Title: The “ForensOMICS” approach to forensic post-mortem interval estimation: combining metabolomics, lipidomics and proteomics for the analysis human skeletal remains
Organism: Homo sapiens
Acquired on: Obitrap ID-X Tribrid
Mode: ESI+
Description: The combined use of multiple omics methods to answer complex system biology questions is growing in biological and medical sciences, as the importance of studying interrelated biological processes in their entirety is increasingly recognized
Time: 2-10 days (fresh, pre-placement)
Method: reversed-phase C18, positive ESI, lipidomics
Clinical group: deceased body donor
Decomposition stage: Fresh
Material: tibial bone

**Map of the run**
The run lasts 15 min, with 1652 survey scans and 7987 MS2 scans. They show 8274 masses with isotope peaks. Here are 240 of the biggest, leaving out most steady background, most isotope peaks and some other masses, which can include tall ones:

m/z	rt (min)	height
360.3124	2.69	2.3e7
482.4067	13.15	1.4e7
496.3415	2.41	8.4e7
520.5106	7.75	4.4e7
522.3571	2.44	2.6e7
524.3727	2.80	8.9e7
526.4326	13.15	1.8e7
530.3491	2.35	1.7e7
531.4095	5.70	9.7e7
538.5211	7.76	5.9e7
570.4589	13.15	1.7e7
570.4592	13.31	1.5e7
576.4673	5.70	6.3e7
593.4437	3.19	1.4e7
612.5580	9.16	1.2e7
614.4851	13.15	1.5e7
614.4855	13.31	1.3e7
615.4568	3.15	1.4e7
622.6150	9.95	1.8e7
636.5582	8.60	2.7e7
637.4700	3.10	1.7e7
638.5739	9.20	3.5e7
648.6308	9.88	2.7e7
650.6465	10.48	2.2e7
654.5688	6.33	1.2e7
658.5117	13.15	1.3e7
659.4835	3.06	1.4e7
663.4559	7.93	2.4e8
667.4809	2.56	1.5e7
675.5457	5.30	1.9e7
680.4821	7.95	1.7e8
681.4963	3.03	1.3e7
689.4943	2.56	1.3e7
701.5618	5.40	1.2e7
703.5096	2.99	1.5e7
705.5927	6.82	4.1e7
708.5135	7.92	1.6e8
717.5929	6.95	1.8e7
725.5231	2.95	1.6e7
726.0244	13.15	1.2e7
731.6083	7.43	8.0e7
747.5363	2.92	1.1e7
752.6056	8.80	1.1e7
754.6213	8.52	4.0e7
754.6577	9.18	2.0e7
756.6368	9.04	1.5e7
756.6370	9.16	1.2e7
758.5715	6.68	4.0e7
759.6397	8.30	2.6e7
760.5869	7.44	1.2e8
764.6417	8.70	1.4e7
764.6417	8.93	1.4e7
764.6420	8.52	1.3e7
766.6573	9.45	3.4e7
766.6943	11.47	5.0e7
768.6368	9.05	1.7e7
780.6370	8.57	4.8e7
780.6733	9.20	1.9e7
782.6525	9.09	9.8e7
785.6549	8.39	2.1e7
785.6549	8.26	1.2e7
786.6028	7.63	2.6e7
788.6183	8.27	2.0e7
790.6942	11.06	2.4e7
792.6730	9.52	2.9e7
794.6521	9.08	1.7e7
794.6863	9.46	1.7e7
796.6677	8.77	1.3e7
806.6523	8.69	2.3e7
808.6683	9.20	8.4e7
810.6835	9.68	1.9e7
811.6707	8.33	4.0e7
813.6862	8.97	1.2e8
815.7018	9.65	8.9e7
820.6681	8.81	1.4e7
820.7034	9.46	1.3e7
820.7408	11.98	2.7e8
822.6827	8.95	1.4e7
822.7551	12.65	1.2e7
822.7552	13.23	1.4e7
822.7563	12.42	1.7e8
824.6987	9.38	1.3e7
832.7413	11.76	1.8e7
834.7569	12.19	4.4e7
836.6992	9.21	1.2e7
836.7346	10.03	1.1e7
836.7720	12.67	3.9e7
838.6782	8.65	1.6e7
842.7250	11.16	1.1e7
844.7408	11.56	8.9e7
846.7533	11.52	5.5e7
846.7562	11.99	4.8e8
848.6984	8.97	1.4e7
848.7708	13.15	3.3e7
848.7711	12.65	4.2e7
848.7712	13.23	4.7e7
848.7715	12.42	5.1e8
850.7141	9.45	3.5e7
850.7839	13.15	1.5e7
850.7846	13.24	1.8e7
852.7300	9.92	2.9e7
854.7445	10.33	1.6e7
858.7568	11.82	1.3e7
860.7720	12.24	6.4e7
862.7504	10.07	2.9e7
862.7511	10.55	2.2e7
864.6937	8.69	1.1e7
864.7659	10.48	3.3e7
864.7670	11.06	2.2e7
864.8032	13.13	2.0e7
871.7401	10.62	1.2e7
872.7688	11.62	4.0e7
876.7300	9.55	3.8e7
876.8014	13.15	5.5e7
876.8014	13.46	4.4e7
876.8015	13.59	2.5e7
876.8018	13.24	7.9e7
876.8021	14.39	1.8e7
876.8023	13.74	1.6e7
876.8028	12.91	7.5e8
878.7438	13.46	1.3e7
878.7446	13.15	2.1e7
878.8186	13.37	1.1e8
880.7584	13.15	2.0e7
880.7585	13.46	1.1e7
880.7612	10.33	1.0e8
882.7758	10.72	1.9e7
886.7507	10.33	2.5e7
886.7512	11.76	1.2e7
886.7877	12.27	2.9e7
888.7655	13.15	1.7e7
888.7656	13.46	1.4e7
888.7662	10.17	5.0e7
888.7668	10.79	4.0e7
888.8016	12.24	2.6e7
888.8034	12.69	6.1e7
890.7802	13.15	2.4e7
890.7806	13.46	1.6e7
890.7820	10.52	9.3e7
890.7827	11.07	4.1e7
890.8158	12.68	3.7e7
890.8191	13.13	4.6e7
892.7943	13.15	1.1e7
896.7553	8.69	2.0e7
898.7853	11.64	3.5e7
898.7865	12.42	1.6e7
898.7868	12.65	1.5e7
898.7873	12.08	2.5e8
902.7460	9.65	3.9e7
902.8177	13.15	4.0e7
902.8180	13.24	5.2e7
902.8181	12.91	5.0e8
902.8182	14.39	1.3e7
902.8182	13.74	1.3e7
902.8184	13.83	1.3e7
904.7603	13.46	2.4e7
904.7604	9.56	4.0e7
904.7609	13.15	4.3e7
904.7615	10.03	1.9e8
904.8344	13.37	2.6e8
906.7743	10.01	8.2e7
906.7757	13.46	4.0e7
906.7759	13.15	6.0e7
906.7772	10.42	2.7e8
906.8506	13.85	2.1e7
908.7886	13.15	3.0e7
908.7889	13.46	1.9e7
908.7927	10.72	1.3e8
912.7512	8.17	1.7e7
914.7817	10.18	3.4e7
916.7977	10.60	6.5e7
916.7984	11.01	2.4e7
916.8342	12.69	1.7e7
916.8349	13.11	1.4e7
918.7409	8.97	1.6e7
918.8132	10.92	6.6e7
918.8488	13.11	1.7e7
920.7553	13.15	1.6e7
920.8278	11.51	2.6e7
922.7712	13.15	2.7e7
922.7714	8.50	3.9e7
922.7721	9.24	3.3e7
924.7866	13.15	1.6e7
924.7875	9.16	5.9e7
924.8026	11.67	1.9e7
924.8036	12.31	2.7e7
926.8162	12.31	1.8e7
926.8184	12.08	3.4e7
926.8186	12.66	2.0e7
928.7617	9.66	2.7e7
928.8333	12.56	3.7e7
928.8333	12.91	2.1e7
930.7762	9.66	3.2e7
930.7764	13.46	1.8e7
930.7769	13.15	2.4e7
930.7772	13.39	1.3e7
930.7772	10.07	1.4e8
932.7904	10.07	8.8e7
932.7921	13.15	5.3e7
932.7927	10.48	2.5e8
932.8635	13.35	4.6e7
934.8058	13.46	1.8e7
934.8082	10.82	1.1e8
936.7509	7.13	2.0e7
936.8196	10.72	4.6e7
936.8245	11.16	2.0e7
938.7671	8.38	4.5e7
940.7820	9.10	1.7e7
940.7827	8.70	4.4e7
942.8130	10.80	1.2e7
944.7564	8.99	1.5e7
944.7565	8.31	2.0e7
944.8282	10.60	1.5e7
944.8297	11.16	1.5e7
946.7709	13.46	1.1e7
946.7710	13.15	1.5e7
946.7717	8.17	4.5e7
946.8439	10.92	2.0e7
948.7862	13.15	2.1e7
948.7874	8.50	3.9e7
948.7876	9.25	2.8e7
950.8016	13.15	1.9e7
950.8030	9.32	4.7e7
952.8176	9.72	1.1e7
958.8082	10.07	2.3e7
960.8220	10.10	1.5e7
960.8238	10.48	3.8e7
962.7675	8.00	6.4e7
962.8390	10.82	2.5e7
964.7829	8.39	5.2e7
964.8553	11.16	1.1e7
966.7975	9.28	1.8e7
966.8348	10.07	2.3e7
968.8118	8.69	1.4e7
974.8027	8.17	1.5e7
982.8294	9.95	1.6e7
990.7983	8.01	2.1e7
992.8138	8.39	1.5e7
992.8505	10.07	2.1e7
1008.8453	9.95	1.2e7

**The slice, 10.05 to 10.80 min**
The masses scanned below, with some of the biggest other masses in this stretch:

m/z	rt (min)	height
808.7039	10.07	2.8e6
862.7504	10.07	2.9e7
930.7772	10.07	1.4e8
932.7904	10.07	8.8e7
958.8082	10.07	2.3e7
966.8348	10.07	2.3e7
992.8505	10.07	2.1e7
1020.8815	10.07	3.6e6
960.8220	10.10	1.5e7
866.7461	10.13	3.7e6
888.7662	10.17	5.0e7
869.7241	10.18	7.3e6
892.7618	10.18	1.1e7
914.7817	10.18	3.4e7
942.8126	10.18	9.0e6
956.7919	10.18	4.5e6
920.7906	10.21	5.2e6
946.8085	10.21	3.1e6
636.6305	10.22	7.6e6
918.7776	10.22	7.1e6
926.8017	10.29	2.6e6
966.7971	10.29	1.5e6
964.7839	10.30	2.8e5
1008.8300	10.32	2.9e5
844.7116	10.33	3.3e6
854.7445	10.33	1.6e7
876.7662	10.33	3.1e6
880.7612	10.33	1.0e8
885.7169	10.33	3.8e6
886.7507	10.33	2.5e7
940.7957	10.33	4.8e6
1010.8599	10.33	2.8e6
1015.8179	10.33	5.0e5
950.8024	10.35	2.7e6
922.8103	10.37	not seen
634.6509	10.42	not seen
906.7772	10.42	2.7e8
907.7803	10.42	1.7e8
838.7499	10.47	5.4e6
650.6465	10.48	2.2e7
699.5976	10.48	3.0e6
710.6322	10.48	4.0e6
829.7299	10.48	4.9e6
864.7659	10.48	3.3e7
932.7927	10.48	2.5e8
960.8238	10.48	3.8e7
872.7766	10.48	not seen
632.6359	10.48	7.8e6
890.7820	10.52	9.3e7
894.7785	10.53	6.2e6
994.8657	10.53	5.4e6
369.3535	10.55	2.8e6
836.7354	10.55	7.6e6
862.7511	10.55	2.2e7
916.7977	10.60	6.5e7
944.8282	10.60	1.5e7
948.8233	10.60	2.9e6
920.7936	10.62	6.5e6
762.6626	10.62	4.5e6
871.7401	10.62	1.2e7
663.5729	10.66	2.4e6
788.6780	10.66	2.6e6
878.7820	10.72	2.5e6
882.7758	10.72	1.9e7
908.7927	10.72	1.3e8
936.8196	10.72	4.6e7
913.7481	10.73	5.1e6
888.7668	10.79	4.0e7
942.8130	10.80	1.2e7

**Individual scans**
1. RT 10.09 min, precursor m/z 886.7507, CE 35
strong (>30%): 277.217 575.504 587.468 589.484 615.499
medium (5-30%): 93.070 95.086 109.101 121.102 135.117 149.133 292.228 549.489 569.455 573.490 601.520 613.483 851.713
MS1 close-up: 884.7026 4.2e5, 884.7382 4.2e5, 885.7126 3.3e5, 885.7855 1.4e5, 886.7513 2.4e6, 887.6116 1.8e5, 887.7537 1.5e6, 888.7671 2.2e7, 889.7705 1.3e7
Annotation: Ion formula probably C55H100NO7+.
Peak assignments: 851.713 C55H95O6+ loss of H2O + NH3 | 615.499 C39H67O5+ | 613.483 C39H65O5+ | 601.520 C39H69O4+ | 589.484 C37H65O5+ | 587.468 C37H63O5+ | 575.504 C37H67O4+ | 573.490 C37H65O4+ | 569.455 C37H61O4+ | 549.489 C35H65O4+ | 292.228 C18H30NO2+ | 277.217 C18H29O2+ | 149.133 C11H17+ | 109.101 C8H13+ | 95.086 C7H11+ | 93.070 C7H9+

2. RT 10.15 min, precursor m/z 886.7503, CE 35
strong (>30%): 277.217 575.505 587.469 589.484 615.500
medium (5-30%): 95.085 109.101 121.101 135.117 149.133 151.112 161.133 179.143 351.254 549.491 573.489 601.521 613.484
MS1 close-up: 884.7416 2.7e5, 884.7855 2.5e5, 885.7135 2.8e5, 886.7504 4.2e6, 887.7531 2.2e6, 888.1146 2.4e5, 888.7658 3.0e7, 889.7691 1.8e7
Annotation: Ion formula probably C55H100NO7+.
Peak assignments: 615.500 C39H67O5+ | 613.484 C39H65O5+ | 601.521 C39H69O4+ | 589.484 C37H65O5+ | 587.469 C37H63O5+ | 575.505 C37H67O4+ | 573.489 C37H65O4+ | 351.254 C21H35O4+ | 277.217 C18H29O2+ | 179.143 C12H19O+ | 161.133 C12H17+ | 151.112 C10H15O+ | 149.133 C11H17+ | 109.101 C8H13+ | 95.085 C7H11+

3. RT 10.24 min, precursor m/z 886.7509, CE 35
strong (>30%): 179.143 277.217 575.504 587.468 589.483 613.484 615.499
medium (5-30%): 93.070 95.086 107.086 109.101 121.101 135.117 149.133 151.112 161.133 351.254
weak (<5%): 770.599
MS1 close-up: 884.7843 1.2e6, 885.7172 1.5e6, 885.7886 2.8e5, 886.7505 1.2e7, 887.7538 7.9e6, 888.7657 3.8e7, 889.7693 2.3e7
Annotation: Ion formula probably C55H100NO7+.
Peak assignments: 615.499 C39H67O5+ | 613.484 C39H65O5+ | 589.483 C37H65O5+ | 587.468 C37H63O5+ | 575.504 C37H67O4+ | 351.254 C21H35O4+ | 277.217 C18H29O2+ | 179.143 C12H19O+ | 161.133 C12H17+ | 151.112 C10H15O+ | 149.133 C11H17+ | 109.101 C8H13+ | 107.086 C8H11+ | 95.086 C7H11+ | 93.070 C7H9+

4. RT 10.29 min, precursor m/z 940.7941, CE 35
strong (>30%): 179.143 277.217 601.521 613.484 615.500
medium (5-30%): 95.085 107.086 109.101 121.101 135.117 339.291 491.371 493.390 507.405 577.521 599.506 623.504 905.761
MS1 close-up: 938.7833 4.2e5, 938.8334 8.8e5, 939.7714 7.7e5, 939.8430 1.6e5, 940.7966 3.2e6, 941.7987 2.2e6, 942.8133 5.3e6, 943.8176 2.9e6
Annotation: Ion formula probably C59H106NO7+.
Peak assignments: 905.761 C59H101O6+ loss of H2O + NH3 | 623.504 C41H67O4+ | 615.500 C39H67O5+ | 613.484 C39H65O5+ | 601.521 C39H69O4+ | 599.506 C39H67O4+ | 577.521 C37H69O4+ | 507.405 C31H55O5+ | 493.390 C30H53O5+ | 339.291 C21H39O3+ | 277.217 C18H29O2+ | 179.143 C12H19O+ | 109.101 C8H13+ | 107.086 C8H11+ | 95.085 C7H11+

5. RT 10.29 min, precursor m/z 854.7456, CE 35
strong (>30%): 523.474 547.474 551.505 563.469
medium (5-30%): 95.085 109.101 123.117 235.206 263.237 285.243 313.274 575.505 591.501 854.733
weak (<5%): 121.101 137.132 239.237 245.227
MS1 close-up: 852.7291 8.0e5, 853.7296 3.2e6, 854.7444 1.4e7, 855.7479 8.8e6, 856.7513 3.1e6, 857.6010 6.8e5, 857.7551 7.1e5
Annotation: Small ions: 123.117 C9H15+, 109.101 C8H13+, 95.085 C7H11+.

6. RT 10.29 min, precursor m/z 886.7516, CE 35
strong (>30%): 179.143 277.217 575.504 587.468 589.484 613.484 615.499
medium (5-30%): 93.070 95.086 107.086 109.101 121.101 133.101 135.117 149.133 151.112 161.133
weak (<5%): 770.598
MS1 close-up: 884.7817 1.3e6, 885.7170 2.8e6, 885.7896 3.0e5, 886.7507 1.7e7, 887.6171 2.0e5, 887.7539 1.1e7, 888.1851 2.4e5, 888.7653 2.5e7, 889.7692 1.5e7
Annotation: Ion formula probably C55H100NO7+.
Peak assignments: 615.499 C39H67O5+ | 613.484 C39H65O5+ | 589.484 C37H65O5+ | 587.468 C37H63O5+ | 575.504 C37H67O4+ | 277.217 C18H29O2+ | 179.143 C12H19O+ | 161.133 C12H17+ | 151.112 C10H15O+ | 149.133 C11H17+ | 133.101 C10H13+ | 109.101 C8H13+ | 107.086 C8H11+ | 95.086 C7H11+ | 93.070 C7H9+

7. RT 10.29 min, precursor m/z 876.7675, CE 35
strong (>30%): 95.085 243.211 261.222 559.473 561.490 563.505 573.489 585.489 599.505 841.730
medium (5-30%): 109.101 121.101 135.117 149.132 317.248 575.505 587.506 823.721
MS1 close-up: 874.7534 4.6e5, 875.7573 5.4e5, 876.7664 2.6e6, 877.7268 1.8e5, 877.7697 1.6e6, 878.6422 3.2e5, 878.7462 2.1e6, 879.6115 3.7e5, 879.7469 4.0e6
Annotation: Ion formula probably C54H102NO7+.
Peak assignments: 841.730 C54H97O6+ loss of H2O + NH3 | 823.721 C54H95O5+ loss of 2 H2O + NH3 | 587.506 C38H67O4+ | 575.505 C37H67O4+ | 573.489 C37H65O4+ | 563.505 C36H67O4+ | 561.490 C36H65O4+ | 559.473 C36H63O4+ | 317.248 C21H33O2+ | 261.222 C18H29O+ | 243.211 C18H27+ | 149.132 C11H17+ | 109.101 C8H13+ | 95.085 C7H11+

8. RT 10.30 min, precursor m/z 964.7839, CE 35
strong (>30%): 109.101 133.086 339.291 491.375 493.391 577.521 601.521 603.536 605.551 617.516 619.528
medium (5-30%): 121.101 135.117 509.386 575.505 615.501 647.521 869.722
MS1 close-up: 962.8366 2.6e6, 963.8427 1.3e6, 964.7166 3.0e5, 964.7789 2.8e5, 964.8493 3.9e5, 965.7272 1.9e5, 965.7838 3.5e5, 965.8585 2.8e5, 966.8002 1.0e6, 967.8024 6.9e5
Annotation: Small ions: 133.086 C6H13O3+, 109.101 C8H13+. Possible markers: 133.086 (polyethylene glycol unit). The spectrum may be mixed.

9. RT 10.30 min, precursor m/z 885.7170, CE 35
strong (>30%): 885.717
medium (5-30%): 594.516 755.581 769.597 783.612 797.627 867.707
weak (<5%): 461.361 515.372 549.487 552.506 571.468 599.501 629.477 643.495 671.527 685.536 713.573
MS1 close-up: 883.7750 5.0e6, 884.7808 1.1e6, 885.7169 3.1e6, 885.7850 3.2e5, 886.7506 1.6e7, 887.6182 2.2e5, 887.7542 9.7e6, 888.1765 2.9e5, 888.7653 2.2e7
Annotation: Ion formula probably C53H98NaO8+.
Peak assignments: 885.717 C53H98NaO8+ precursor | 867.707 C53H96NaO7+ loss of H2O | 797.627 C48H86NaO7+ loss of C5H12O | 783.612 C47H84NaO7+ | 769.597 C46H82NaO7+ | 755.581 C45H80NaO7+ | 685.536 C41H74NaO6+ | 629.477 C37H66NaO6+ | 571.468 C35H64NaO4+ | 515.372 C30H52NaO5+

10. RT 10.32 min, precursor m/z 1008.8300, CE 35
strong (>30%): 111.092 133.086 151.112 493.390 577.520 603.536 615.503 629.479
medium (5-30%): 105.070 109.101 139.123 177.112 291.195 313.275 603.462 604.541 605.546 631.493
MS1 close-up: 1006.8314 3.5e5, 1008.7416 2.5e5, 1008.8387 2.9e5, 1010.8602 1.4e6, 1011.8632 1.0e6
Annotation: Small ions: 151.112 C10H15O+, 139.123 C8H15N2+, 133.086 C6H13O3+, 111.092 C6H11N2+, 109.101 C8H13+, 105.070 C8H9+. Possible markers: 133.086 (polyethylene glycol unit).

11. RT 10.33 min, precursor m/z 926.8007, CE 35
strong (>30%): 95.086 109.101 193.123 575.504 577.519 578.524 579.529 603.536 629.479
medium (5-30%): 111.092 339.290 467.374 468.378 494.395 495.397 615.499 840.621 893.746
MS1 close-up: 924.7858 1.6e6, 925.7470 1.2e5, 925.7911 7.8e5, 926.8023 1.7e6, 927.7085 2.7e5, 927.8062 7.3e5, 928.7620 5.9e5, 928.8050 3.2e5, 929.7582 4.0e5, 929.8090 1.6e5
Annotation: Small ions: 111.092 C6H11N2+, 109.101 C8H13+, 95.086 C7H11+.

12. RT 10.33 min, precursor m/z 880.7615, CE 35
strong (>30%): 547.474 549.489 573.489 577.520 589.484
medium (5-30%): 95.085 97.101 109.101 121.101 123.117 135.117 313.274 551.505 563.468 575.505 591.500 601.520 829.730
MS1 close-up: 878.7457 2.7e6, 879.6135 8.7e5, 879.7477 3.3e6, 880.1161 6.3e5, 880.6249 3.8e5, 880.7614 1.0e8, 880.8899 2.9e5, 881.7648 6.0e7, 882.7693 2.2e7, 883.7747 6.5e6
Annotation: Ion C53H102NO8+, likely [M+NH4]+ of C53H98O8; structure open. Likely class: Glycerolipids.
Peak assignments: 591.500 C37H67O5+ | 577.520 C37H69O4+ | 575.505 C37H67O4+ | 563.468 C35H63O5+ | 551.505 C35H67O4+ | 549.489 C35H65O4+ | 547.474 C35H63O4+ | 313.274 C19H37O3+ | 123.117 C9H15+ | 109.101 C8H13+ | 97.101 C7H13+ | 95.085 C7H11+

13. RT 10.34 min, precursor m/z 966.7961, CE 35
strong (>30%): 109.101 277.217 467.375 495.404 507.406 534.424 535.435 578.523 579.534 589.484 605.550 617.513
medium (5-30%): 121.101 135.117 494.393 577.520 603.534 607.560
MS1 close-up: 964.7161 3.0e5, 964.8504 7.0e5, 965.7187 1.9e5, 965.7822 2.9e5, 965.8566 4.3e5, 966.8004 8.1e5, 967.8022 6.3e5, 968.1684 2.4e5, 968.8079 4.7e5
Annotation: Small ions: 109.101 C8H13+.

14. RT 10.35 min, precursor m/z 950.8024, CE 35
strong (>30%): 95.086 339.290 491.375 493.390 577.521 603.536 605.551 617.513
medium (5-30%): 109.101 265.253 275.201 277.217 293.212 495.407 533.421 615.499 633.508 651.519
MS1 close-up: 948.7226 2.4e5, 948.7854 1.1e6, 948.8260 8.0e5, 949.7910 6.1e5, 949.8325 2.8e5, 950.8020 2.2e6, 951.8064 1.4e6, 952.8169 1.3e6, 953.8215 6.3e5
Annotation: Small ions: 109.101 C8H13+, 95.086 C7H11+.

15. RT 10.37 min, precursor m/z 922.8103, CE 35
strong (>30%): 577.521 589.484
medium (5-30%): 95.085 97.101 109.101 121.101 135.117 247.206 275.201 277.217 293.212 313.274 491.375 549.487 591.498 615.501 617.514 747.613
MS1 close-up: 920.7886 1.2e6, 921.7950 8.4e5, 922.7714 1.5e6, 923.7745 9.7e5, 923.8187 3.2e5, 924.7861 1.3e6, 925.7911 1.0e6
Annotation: Small ions: 109.101 C8H13+, 97.101 C7H13+, 95.085 C7H11+.

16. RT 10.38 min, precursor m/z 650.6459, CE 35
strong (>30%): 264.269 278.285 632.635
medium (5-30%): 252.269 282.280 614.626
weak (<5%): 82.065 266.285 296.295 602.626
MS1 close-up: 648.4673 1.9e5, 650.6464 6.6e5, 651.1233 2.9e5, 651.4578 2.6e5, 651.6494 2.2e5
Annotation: Fragments are those of a ceramide. Mass fits Cer 42:1;O2, C42H83NO3, as [M+H]+.
Peak assignments: 632.635 C42H82NO2+ loss of H2O | 614.626 C42H80NO+ loss of 2 H2O | 296.295 C19H38NO+ | 282.280 C18H36NO+ | 278.285 C19H36N+ | 264.269 C18H34N+ | 252.269 C17H34N+ | 82.065 C5H8N+

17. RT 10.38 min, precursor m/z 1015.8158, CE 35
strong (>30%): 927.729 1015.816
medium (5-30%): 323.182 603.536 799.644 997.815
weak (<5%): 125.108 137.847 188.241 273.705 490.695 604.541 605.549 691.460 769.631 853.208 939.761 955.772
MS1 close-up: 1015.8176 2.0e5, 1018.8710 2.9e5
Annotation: Small ions: 125.108 C7H13N2+.

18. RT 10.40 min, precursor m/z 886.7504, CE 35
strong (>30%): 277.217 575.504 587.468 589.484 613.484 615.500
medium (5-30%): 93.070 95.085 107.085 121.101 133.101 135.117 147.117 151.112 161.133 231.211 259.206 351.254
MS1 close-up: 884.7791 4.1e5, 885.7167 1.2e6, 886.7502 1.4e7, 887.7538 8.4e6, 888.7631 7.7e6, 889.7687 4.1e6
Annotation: Ion formula probably C55H100NO7+.
Peak assignments: 615.500 C39H67O5+ | 613.484 C39H65O5+ | 589.484 C37H65O5+ | 587.468 C37H63O5+ | 575.504 C37H67O4+ | 351.254 C21H35O4+ | 277.217 C18H29O2+ | 259.206 C18H27O+ | 231.211 C17H27+ | 161.133 C12H17+ | 151.112 C10H15O+ | 147.117 C11H15+ | 133.101 C10H13+ | 107.085 C8H11+ | 95.085 C7H11+ | 93.070 C7H9+

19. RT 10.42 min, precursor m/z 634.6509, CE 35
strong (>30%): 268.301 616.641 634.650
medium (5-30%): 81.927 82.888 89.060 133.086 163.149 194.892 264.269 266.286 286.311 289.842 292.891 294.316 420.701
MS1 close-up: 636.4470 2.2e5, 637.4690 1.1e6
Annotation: Ion formula C42H84NO2+; adduct and structure open.
Peak assignments: 634.650 C42H84NO2+ precursor | 616.641 C42H82NO+ loss of H2O | 294.316 C20H40N+ | 286.311 C18H40NO+ | 268.301 C18H38N+ | 264.269 C18H34N+ | 163.149 C12H19+

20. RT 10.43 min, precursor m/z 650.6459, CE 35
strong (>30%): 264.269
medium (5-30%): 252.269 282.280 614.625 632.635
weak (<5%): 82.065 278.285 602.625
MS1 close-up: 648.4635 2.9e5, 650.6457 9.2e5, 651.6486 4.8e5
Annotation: Fragments are those of a ceramide. Mass fits Cer 18:1;O2/24:0, C42H83NO3, as [M+H]+.
Peak assignments: 632.635 C42H82NO2+ loss of H2O | 614.625 C42H80NO+ loss of 2 H2O | 282.280 C18H36NO+ | 264.269 C18H34N+ | 252.269 C17H34N+ | 82.065 C5H8N+

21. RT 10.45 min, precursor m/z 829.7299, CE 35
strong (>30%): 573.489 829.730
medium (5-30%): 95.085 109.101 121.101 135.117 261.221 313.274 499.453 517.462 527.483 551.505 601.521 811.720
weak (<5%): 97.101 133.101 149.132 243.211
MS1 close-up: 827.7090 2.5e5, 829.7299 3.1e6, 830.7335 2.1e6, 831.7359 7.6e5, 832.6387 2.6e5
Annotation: Ion C53H97O6+, likely [M+H]+ of C53H96O6; structure open. Likely class: Glycerolipids.
Peak assignments: 829.730 C53H97O6+ precursor | 811.720 C53H95O5+ loss of H2O | 601.521 C39H69O4+ | 573.489 C37H65O4+ | 551.505 C35H67O4+ | 527.483 C36H63O2+ | 517.462 C34H61O3+ | 499.453 C34H59O2+ | 313.274 C19H37O3+ | 261.221 C18H29O+ | 243.211 C18H27+ | 149.132 C11H17+ | 133.101 C10H13+ | 109.101 C8H13+ | 97.101 C7H13+ | 95.085 C7H11+

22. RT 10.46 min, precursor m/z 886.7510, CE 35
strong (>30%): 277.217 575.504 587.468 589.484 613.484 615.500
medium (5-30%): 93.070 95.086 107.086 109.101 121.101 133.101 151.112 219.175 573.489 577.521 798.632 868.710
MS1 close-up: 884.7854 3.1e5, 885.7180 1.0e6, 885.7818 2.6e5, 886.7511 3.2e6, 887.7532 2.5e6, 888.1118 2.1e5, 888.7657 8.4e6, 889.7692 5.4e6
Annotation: Ion formula probably C55H100NO7+.
Peak assignments: 615.500 C39H67O5+ | 613.484 C39H65O5+ | 589.484 C37H65O5+ | 587.468 C37H63O5+ | 577.521 C37H69O4+ | 575.504 C37H67O4+ | 573.489 C37H65O4+ | 277.217 C18H29O2+ | 219.175 C15H23O+ | 151.112 C10H15O+ | 133.101 C10H13+ | 109.101 C8H13+ | 107.086 C8H11+ | 95.086 C7H11+ | 93.070 C7H9+

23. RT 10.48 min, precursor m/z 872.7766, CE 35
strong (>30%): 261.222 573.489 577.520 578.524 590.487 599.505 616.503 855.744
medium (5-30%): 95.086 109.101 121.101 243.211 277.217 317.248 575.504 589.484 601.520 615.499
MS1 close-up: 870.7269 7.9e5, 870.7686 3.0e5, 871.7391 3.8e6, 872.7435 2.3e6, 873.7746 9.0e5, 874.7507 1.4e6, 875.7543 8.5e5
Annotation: [M+NH4]+ of TG 52:4, C55H98O6 (rule-based lipid annotation).
Peak assignments: 855.744 C55H99O6+ loss of NH3 | 615.499 C39H67O5+ | 601.520 C39H69O4+ | 599.505 C39H67O4+ | 589.484 C37H65O5+ | 577.520 C37H69O4+ | 575.504 C37H67O4+ | 573.489 C37H65O4+ | 317.248 C21H33O2+ | 277.217 C18H29O2+ | 261.222 C18H29O+ | 243.211 C18H27+ | 109.101 C8H13+ | 95.086 C7H11+

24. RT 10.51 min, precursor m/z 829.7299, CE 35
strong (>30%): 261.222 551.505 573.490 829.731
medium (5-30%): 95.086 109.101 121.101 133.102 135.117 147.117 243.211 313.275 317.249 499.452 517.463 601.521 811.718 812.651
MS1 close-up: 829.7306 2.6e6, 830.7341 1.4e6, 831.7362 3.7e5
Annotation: Ion C53H97O6+, likely [M+H]+ of C53H96O6; structure open. Likely class: Glycerolipids.
Peak assignments: 829.731 C53H97O6+ precursor | 811.718 C53H95O5+ loss of H2O | 601.521 C39H69O4+ | 573.490 C37H65O4+ | 551.505 C35H67O4+ | 517.463 C34H61O3+ | 499.452 C34H59O2+ | 317.249 C21H33O2+ | 313.275 C19H37O3+ | 261.222 C18H29O+ | 243.211 C18H27+ | 147.117 C11H15+ | 133.102 C10H13+ | 109.101 C8H13+ | 95.086 C7H11+

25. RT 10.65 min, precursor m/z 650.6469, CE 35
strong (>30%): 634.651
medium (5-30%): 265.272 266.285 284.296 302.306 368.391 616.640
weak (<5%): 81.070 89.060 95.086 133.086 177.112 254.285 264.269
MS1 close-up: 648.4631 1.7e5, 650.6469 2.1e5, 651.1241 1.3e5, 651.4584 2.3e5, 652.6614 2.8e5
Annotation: Ion formula C42H84NO3+; adduct and structure open.

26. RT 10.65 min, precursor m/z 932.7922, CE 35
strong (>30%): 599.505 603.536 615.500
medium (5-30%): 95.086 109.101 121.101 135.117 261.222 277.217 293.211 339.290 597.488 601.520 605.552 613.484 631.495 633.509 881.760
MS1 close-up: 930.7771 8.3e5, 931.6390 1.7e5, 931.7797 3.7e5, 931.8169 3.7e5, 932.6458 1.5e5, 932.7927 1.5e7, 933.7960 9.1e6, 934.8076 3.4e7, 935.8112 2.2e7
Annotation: Ion C57H106NO8+, likely [M+NH4]+ of C57H102O8; structure open. Likely class: Glycerolipids.
Peak assignments: 633.509 C39H69O6+ | 631.495 C39H67O6+ | 615.500 C39H67O5+ | 605.552 C39H73O4+ | 603.536 C39H71O4+ | 601.520 C39H69O4+ | 599.505 C39H67O4+ | 339.290 C21H39O3+ | 293.211 C18H29O3+ | 277.217 C18H29O2+ | 261.222 C18H29O+ | 109.101 C8H13+ | 95.086 C7H11+

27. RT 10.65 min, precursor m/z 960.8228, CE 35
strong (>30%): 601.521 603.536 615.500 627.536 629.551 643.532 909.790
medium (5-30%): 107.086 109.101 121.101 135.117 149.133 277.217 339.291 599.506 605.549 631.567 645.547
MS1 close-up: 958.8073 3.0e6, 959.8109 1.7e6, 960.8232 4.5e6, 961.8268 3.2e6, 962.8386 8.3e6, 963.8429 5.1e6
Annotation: Ion formula probably C59H110NO8+.
Peak assignments: 645.547 C41H73O5+ | 643.532 C41H71O5+ | 631.567 C41H75O4+ | 629.551 C41H73O4+ | 627.536 C41H71O4+ | 615.500 C39H67O5+ | 605.549 C39H73O4+ | 603.536 C39H71O4+ | 601.521 C39H69O4+ | 599.506 C39H67O4+ | 339.291 C21H39O3+ | 277.217 C18H29O2+ | 149.133 C11H17+ | 109.101 C8H13+ | 107.086 C8H11+

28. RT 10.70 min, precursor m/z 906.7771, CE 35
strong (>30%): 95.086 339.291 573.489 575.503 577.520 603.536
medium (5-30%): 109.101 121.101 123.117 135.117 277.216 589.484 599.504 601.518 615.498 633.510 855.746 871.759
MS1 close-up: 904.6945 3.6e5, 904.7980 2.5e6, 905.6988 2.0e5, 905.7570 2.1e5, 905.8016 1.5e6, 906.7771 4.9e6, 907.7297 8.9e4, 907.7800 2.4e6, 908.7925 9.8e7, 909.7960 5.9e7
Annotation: Ion formula probably C55H104NO8+.
Peak assignments: 871.759 C55H101NO6+• | 633.510 C39H69O6+ | 603.536 C39H71O4+ | 601.518 C39H69O4+ | 589.484 C37H65O5+ | 577.520 C37H69O4+ | 575.503 C37H67O4+ | 573.489 C37H65O4+ | 339.291 C21H39O3+ | 277.216 C18H29O2+ | 123.117 C9H15+ | 109.101 C8H13+ | 95.086 C7H11+

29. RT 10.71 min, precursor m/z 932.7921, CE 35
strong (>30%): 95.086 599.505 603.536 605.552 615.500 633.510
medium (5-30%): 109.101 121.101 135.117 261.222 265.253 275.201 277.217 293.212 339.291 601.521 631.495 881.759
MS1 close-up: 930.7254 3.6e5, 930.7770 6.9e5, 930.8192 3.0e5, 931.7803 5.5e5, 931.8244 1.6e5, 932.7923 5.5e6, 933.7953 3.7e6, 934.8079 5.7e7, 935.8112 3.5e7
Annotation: Ion C57H106NO8+, likely [M+NH4]+ of C57H102O8; structure open. Likely class: Glycerolipids.
Peak assignments: 633.510 C39H69O6+ | 631.495 C39H67O6+ | 615.500 C39H67O5+ | 605.552 C39H73O4+ | 603.536 C39H71O4+ | 601.521 C39H69O4+ | 599.505 C39H67O4+ | 339.291 C21H39O3+ | 293.212 C18H29O3+ | 277.217 C18H29O2+ | 275.201 C18H27O2+ | 265.253 C18H33O+ | 261.222 C18H29O+ | 109.101 C8H13+ | 95.086 C7H11+

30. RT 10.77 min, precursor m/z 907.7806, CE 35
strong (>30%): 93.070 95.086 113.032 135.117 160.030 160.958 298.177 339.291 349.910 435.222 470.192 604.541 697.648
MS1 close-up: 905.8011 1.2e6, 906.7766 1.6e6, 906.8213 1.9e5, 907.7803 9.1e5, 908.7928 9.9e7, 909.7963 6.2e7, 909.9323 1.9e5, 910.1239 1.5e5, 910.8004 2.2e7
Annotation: Ion formula probably C55H104NO8+.

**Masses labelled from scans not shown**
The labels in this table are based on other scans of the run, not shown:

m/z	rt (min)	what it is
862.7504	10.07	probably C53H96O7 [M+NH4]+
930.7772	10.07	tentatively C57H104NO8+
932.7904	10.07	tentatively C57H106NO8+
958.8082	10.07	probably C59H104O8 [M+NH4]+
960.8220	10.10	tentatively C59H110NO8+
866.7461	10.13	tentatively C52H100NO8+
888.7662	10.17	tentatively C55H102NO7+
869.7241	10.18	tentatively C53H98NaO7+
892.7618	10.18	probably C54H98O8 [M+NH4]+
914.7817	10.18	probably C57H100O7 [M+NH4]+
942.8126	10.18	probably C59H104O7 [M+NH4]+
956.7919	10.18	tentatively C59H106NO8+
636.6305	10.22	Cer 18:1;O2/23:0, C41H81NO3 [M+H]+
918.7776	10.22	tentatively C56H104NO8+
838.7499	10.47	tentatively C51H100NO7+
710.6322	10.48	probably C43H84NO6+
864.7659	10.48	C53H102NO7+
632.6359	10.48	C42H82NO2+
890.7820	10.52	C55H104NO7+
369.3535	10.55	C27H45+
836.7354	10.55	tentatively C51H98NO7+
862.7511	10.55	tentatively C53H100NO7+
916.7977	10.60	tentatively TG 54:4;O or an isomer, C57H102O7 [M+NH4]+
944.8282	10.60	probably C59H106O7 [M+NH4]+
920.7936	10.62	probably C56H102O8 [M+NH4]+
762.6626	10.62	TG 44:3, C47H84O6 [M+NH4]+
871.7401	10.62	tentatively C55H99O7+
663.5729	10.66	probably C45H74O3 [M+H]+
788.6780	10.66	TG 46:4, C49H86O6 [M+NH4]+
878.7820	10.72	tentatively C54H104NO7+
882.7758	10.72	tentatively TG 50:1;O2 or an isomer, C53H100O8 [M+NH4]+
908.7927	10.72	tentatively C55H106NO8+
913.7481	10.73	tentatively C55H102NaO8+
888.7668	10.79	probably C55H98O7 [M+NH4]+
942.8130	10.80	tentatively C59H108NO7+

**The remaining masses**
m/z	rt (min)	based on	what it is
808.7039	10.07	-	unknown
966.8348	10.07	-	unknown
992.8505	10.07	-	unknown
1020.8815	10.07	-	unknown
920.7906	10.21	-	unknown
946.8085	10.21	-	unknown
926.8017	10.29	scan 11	unknown
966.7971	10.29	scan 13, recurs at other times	unknown (perhaps background, or a peak's tail)
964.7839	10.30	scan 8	unknown
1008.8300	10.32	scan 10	unknown
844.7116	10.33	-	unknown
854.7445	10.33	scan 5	unknown
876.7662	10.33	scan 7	tentatively C54H102NO7+
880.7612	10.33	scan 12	probably C53H98O8 [M+NH4]+
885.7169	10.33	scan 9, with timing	probably [M+Na]+ of the molecule that gives 880.7612 (C53H98O8)
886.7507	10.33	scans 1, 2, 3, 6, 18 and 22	tentatively C55H100NO7+
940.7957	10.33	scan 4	tentatively C59H106NO7+
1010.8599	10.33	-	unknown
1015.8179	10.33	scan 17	unknown
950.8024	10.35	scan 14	unknown
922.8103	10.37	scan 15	unknown
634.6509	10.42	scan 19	C42H84NO2+ (not in the survey scan, so doubtful)
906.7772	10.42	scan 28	tentatively C55H104NO8+
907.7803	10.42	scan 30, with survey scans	probably an isotope peak of 906.7772
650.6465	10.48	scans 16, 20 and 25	Cer 42:1;O2, C42H83NO3 [M+H]+
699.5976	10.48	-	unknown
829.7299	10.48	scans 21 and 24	probably C53H96O6 [M+H]+
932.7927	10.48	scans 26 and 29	probably C57H102O8 [M+NH4]+
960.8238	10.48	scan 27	tentatively C59H110NO8+
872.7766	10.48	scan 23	TG 52:4, C55H98O6 [M+NH4]+ (not in the survey scan, so doubtful)
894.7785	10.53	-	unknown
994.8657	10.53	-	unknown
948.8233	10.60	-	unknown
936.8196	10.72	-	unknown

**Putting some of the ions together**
- At 10.33 min, 2 masses probably come from one molecule, C53H98O8: 880.7612 [M+NH4]+ and 885.7169 [M+Na]+.